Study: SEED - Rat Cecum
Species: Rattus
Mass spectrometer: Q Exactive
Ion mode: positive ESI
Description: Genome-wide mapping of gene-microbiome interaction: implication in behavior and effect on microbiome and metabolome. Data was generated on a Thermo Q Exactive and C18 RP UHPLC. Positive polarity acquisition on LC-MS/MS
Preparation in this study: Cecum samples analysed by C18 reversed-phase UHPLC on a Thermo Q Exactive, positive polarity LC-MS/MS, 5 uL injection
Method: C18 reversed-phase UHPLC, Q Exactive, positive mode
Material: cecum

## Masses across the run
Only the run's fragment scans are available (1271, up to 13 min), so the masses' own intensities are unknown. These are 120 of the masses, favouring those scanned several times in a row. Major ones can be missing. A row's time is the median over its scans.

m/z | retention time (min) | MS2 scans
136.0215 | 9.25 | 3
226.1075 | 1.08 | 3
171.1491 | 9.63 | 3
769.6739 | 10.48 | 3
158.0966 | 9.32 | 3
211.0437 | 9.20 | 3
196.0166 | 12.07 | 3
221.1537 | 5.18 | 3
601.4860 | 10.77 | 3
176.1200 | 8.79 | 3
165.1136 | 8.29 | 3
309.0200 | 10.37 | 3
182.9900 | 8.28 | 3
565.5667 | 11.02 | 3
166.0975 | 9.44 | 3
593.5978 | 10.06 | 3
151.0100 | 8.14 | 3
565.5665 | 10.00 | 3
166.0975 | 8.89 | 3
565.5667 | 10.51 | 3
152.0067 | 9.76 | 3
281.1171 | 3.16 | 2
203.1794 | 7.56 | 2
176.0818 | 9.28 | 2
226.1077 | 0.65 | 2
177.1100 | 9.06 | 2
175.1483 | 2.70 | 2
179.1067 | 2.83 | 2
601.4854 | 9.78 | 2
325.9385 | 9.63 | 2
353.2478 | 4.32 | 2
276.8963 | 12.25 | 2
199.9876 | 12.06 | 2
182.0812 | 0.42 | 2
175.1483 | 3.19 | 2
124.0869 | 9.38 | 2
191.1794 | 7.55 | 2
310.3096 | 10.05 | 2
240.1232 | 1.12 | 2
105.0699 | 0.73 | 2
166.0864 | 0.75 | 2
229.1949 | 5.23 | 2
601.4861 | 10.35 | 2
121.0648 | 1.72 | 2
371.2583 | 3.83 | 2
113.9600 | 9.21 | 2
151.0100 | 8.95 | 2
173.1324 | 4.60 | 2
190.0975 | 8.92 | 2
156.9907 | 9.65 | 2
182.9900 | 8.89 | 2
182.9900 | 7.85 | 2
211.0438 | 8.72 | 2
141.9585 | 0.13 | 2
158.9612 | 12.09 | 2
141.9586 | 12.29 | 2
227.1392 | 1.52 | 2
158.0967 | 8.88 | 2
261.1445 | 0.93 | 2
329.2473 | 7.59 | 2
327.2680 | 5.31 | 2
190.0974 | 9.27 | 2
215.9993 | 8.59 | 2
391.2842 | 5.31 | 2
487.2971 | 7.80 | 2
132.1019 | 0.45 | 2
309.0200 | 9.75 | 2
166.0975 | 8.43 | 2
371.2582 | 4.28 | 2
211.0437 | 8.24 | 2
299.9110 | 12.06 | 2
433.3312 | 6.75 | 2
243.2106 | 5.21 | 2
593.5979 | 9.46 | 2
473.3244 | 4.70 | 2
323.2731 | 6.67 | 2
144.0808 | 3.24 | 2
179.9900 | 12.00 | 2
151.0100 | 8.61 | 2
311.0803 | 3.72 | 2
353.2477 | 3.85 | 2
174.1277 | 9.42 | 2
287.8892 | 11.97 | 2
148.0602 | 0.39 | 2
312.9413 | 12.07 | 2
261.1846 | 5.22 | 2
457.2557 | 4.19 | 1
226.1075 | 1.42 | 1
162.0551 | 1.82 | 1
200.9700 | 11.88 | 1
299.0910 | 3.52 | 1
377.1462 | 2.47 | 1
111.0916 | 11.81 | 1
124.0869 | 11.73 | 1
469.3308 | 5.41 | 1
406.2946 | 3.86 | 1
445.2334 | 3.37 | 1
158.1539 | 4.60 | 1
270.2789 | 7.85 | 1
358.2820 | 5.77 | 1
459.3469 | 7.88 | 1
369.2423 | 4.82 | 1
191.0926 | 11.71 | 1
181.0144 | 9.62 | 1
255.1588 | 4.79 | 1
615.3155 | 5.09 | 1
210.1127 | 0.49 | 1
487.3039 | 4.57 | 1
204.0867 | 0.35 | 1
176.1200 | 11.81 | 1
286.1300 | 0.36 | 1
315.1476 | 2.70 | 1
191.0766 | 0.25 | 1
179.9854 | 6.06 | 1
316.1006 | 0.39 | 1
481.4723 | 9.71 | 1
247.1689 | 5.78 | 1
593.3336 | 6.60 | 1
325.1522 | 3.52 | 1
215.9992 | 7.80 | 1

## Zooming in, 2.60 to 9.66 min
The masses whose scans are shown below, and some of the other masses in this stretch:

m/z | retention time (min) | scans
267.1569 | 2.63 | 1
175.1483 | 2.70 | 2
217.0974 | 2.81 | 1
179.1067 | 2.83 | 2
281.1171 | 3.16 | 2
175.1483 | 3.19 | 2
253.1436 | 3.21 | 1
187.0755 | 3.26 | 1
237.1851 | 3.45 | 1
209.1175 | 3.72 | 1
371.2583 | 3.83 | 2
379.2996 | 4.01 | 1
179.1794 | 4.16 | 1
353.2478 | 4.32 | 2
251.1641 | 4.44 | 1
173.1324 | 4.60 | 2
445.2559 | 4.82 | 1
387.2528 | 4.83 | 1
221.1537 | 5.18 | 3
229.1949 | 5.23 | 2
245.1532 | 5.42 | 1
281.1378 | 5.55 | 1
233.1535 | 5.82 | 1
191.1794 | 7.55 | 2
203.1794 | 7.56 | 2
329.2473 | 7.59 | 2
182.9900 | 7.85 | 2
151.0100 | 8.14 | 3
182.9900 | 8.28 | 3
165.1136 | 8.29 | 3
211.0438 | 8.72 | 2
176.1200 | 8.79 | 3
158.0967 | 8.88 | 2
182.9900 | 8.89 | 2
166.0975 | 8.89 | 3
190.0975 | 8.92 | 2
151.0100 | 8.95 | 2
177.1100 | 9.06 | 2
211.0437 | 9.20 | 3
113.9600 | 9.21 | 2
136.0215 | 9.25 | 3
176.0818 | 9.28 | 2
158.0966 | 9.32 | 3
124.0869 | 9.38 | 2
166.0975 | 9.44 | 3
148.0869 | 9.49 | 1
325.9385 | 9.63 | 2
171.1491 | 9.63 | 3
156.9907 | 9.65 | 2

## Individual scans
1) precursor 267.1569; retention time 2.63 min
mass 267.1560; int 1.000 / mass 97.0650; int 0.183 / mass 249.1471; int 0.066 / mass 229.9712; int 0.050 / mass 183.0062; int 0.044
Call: The ion is C13H24NaO4+. Confidence 0.90.
Peak assignments:
- 267.1560 C13H24NaO4+ precursor
- 249.1471 C13H22NaO3+ loss of H2O
- 97.0650 C6H9O+

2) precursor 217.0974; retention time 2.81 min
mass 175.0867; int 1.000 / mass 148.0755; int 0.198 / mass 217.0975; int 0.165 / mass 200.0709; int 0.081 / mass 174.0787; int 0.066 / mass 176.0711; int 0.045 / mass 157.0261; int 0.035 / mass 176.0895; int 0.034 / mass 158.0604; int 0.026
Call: Best ion formula, uncertain: C12H13N2O2+. This ion alone may not settle the call. Confidence 0.70.
Peak assignments:
- 217.0975 C12H13N2O2+ precursor
- 200.0709 C12H10NO2+ loss of NH3
- 176.0711 C10H10NO2+ loss of C2H3N
- 175.0867 C10H11N2O+ loss of C2H2O
- 148.0755 C9H10NO+ loss of C3H3NO

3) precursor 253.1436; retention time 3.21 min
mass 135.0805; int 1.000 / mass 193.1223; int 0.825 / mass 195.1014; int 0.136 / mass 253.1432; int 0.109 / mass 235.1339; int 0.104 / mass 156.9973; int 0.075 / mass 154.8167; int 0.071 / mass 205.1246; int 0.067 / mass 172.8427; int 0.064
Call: Likely formula C14H20O4 ([M+H]+, ion C14H21O4+). Confidence 0.93.
Peak assignments:
- 253.1432 C14H21O4+ precursor
- 195.1014 C11H15O3+ loss of C3H6O
- 193.1223 C12H17O2+ loss of C2H4O2
- 135.0805 C9H11O+

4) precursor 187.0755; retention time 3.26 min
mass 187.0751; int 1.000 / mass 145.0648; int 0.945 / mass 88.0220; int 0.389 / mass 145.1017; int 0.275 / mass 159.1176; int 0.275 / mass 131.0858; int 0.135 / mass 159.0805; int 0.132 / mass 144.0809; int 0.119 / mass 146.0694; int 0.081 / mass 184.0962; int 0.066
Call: The ion is C12H11O2+. Confidence 0.99.
Peak assignments:
- 187.0751 C12H11O2+ precursor
- 159.0805 C11H11O+ loss of CO
- 145.0648 C10H9O+ loss of C2H2O
- 131.0858 C10H11+ loss of C2O2

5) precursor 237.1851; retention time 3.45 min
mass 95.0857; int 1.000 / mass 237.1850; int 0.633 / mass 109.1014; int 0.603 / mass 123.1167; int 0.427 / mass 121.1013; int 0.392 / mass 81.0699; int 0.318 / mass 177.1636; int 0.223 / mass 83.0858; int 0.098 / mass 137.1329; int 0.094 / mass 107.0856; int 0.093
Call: The ion is C15H25O2+. Confidence 1.00.
Peak assignments:
- 237.1850 C15H25O2+ precursor
- 177.1636 C13H21+ loss of C2H4O2
- 137.1329 C10H17+
- 123.1167 C9H15+
- 121.1013 C9H13+
- 109.1014 C8H13+
- 107.0856 C8H11+
- 95.0857 C7H11+
- 83.0858 C6H11+
- 81.0699 C6H9+

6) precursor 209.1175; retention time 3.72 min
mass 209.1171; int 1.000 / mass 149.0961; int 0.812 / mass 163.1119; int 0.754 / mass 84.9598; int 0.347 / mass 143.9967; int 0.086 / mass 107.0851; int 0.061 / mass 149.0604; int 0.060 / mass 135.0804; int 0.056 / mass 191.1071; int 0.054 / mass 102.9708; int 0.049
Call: The ion is C12H17O3+. Confidence 0.99.
Peak assignments:
- 209.1171 C12H17O3+ precursor
- 191.1071 C12H15O2+ loss of H2O
- 163.1119 C11H15O+ loss of CH2O2
- 149.0961 C10H13O+ loss of C2H4O2
- 149.0604 C9H9O2+ loss of C3H8O
- 135.0804 C9H11O+ loss of C3H6O2
- 107.0851 C8H11+

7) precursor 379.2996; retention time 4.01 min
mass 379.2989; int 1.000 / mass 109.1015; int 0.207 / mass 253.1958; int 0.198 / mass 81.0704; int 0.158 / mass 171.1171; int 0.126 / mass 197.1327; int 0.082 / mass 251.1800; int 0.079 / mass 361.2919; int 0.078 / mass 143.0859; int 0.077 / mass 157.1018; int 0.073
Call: The ion is C27H39O+. Confidence 0.99. Likely class: Steroids and steroid derivatives.
Peak assignments:
- 379.2989 C27H39O+ precursor
- 253.1958 C19H25+
- 251.1800 C19H23+
- 197.1327 C15H17+
- 171.1171 C13H15+
- 157.1018 C12H13+
- 143.0859 C11H11+
- 109.1015 C8H13+
- 81.0704 C6H9+

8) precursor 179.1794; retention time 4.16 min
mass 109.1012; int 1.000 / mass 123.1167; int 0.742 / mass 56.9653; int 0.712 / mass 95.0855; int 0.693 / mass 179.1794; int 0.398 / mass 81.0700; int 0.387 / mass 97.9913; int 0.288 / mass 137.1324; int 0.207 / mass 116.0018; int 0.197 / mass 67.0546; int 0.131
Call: The ion is C13H23+. Confidence 0.94.
Peak assignments:
- 179.1794 C13H23+ precursor
- 137.1324 C10H17+ loss of C3H6
- 123.1167 C9H15+ loss of C4H8
- 109.1012 C8H13+ loss of C5H10
- 95.0855 C7H11+ loss of C6H12
- 81.0700 C6H9+ loss of C7H14
- 67.0546 C5H7+

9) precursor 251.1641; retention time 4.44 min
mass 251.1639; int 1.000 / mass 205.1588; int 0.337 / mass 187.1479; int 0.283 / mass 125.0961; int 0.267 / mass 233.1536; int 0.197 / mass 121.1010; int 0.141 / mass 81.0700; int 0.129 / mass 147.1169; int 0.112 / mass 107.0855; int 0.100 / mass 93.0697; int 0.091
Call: Level 3: related to the [M+H]+ ion of Damsin, C=C1C(=O)OC2C1CCC(C)C1CCC(=O)C12C, with +H2 (+2.0157 Da). Ion C15H23O3+, neutral C15H22O3. Treat the relationship as a lead only.
Peak assignments:
- 251.1639 C15H23O3+ precursor
- 233.1536 C15H21O2+ loss of H2O
- 205.1588 C14H21O+ loss of CH2O2
- 187.1479 C14H19+ loss of CH2O2 + H2O
- 147.1169 C11H15+
- 125.0961 C8H13O+
- 121.1010 C9H13+
- 107.0855 C8H11+
- 93.0697 C7H9+
- 81.0700 C6H9+

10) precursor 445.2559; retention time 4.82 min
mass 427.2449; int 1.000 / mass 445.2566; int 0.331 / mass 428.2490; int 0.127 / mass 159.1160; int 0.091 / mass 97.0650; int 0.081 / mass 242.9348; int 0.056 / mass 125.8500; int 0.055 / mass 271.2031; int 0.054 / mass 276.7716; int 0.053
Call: Likely formula C24H38O6 ([M+Na]+, ion C24H38NaO6+). Confidence 0.93. Likely class: Steroids and steroid derivatives.
Peak assignments:
- 445.2566 C24H38NaO6+ precursor
- 427.2449 C24H36NaO5+ loss of H2O
- 271.2031 C17H28NaO+
- 159.1160 C12H15+
- 97.0650 C6H9O+

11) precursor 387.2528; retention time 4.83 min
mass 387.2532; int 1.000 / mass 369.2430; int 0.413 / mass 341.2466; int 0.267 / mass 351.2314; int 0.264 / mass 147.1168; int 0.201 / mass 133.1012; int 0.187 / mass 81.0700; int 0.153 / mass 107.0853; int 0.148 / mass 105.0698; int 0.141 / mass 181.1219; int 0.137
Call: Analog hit: Muricholic acid | CC(CCC(=O)O)C1CCC2C3C(O)C(O)C4CC(O)CCC4(C)C3CCC12C | [M+H-2H2O]+ | delta +13.9793 | +O -H2. That gives C24H35O4+. Treat the relationship as a lead only.
Peak assignments:
- 387.2532 C24H35O4+ precursor
- 369.2430 C24H33O3+ loss of H2O
- 351.2314 C24H31O2+ loss of 2 H2O
- 181.1219 C11H17O2+
- 147.1168 C11H15+
- 133.1012 C10H13+
- 107.0853 C8H11+
- 105.0698 C8H9+
- 81.0700 C6H9+

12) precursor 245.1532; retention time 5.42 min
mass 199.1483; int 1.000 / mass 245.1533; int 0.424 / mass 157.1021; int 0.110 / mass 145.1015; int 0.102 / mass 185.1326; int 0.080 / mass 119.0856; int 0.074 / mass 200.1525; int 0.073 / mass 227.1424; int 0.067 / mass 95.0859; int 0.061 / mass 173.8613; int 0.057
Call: The ion is C16H21O2+. Confidence 0.99.
Peak assignments:
- 245.1533 C16H21O2+ precursor
- 227.1424 C16H19O+ loss of H2O
- 199.1483 C15H19+ loss of CH2O2
- 185.1326 C14H17+ loss of C2H4O2
- 157.1021 C12H13+ loss of C4H8O2
- 145.1015 C11H13+
- 119.0856 C9H11+
- 95.0859 C7H11+

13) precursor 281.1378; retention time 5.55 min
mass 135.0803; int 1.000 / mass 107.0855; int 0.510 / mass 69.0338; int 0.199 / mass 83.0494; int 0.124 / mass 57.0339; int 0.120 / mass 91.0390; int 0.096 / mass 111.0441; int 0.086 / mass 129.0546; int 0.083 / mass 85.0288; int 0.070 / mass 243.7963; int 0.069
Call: The ion is C15H21O5+. Confidence 1.00.
Structure candidates for C15H22O6 [M+H-H2O]+, most likely first:
- Cc1ccc(C2OC(CO)C(O)C(C(O)CO)O2)cc1C (27%)
- Cc1ccc(C2OCC(O)C(C(O)C(O)CO)O2)cc1C (9%)
- Cc1ccc(C2OCC(O)C(C(O)C(O)CO)O2)c(C)c1 (7%)
- other (57%)
Peak assignments:
- 135.0803 C9H11O+
- 129.0546 C6H9O3+
- 111.0441 C6H7O2+
- 107.0855 C8H11+
- 91.0390 C3H7O3+
- 85.0288 C4H5O2+
- 83.0494 C5H7O+
- 69.0338 C4H5O+
- 57.0339 C3H5O+

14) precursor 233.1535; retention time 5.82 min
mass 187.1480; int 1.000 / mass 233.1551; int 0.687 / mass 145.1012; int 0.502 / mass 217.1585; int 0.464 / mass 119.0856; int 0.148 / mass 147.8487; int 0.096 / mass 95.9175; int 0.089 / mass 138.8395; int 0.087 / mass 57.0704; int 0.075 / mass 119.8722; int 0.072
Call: The ion is C15H21O2+. Confidence 1.00.
Peak assignments:
- 233.1551 C15H21O2+ precursor
- 187.1480 C14H19+ loss of CH2O2
- 145.1012 C11H13+ loss of C4H8O2
- 119.0856 C9H11+
- 57.0704 C4H9+

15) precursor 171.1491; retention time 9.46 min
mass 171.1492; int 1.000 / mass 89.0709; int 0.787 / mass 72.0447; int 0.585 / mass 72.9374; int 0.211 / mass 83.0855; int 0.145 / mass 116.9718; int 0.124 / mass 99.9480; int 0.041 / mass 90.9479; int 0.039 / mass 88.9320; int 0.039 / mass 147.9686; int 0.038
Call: Tentatively 3-Cyclohexyl-1,1-dimethylurea, CN(C)C(=O)NC1CCCCC1 (C9H18N2O, [M+H]+). Confidence 0.59.
Structure candidates for C9H18N2O [M+H]+, most likely first:
- 3-Cyclohexyl-1,1-dimethylurea, CN(C)C(=O)NC1CCCCC1 (59%)
- other (41%)
Peak assignments:
- 171.1492 C9H19N2O+ precursor
- 89.0709 C3H9N2O+ loss of C6H10
- 83.0855 C6H11+ loss of C3H8N2O
- 72.0447 C3H6NO+ loss of C6H13N

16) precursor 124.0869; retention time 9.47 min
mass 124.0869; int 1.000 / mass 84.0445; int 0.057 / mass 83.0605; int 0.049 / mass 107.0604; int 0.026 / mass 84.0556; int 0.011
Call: The ion is C6H10N3+. Confidence 1.00. Likely class: Diazines.
Peak assignments:
- 124.0869 C6H10N3+ precursor
- 107.0604 C6H7N2+ loss of NH3
- 84.0556 C3H6N3+ loss of C3H4
- 83.0605 C4H7N2+ loss of C2H3N

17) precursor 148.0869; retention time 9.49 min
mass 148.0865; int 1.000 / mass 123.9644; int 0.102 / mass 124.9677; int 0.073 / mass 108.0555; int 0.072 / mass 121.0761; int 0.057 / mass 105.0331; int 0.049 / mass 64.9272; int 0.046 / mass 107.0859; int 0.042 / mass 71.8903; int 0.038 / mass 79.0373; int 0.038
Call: Best ion formula, uncertain: C8H10N3+.

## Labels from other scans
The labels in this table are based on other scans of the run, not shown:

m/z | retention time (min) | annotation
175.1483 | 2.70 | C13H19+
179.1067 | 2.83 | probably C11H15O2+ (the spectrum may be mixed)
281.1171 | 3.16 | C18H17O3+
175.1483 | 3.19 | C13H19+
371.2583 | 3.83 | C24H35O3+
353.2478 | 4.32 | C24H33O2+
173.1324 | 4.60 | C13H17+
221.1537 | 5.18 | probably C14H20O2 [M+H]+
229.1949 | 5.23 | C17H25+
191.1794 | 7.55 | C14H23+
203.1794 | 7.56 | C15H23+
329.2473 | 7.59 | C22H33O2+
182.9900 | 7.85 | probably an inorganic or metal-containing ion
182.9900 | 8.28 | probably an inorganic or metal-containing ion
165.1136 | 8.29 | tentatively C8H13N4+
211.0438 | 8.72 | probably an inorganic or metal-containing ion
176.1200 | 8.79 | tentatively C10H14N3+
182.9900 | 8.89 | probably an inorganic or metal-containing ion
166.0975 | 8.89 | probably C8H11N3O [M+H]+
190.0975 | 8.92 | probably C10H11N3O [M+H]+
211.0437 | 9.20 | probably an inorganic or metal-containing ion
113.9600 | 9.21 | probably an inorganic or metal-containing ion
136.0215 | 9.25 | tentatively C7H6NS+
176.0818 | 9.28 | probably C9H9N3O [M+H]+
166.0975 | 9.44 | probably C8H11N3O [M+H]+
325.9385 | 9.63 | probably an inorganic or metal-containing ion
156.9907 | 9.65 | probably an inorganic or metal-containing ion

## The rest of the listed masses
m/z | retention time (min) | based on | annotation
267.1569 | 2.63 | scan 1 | C13H24NaO4+
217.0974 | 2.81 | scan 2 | tentatively C12H13N2O2+
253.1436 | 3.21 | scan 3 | probably C14H20O4 [M+H]+
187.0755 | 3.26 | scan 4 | C12H11O2+
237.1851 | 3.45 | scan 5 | C15H25O2+
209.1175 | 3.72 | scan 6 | C12H17O3+
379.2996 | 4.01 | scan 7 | C27H39O+
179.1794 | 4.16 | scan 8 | C13H23+
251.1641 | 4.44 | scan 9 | probably C15H22O3 [M+H]+
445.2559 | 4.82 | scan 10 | probably C24H38O6 [M+Na]+
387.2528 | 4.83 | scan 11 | C24H35O4+
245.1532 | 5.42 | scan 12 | C16H21O2+
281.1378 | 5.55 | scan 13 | C15H21O5+
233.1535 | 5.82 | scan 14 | C15H21O2+
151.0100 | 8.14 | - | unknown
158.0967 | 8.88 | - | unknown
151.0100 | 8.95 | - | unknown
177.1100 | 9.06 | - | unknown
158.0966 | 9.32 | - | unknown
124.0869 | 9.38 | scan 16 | C6H10N3+
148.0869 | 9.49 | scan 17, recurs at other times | tentatively C8H10N3+ (perhaps background, or a peak's tail)
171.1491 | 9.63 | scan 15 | tentatively 3-Cyclohexyl-1,1-dimethylurea, C9H18N2O [M+H]+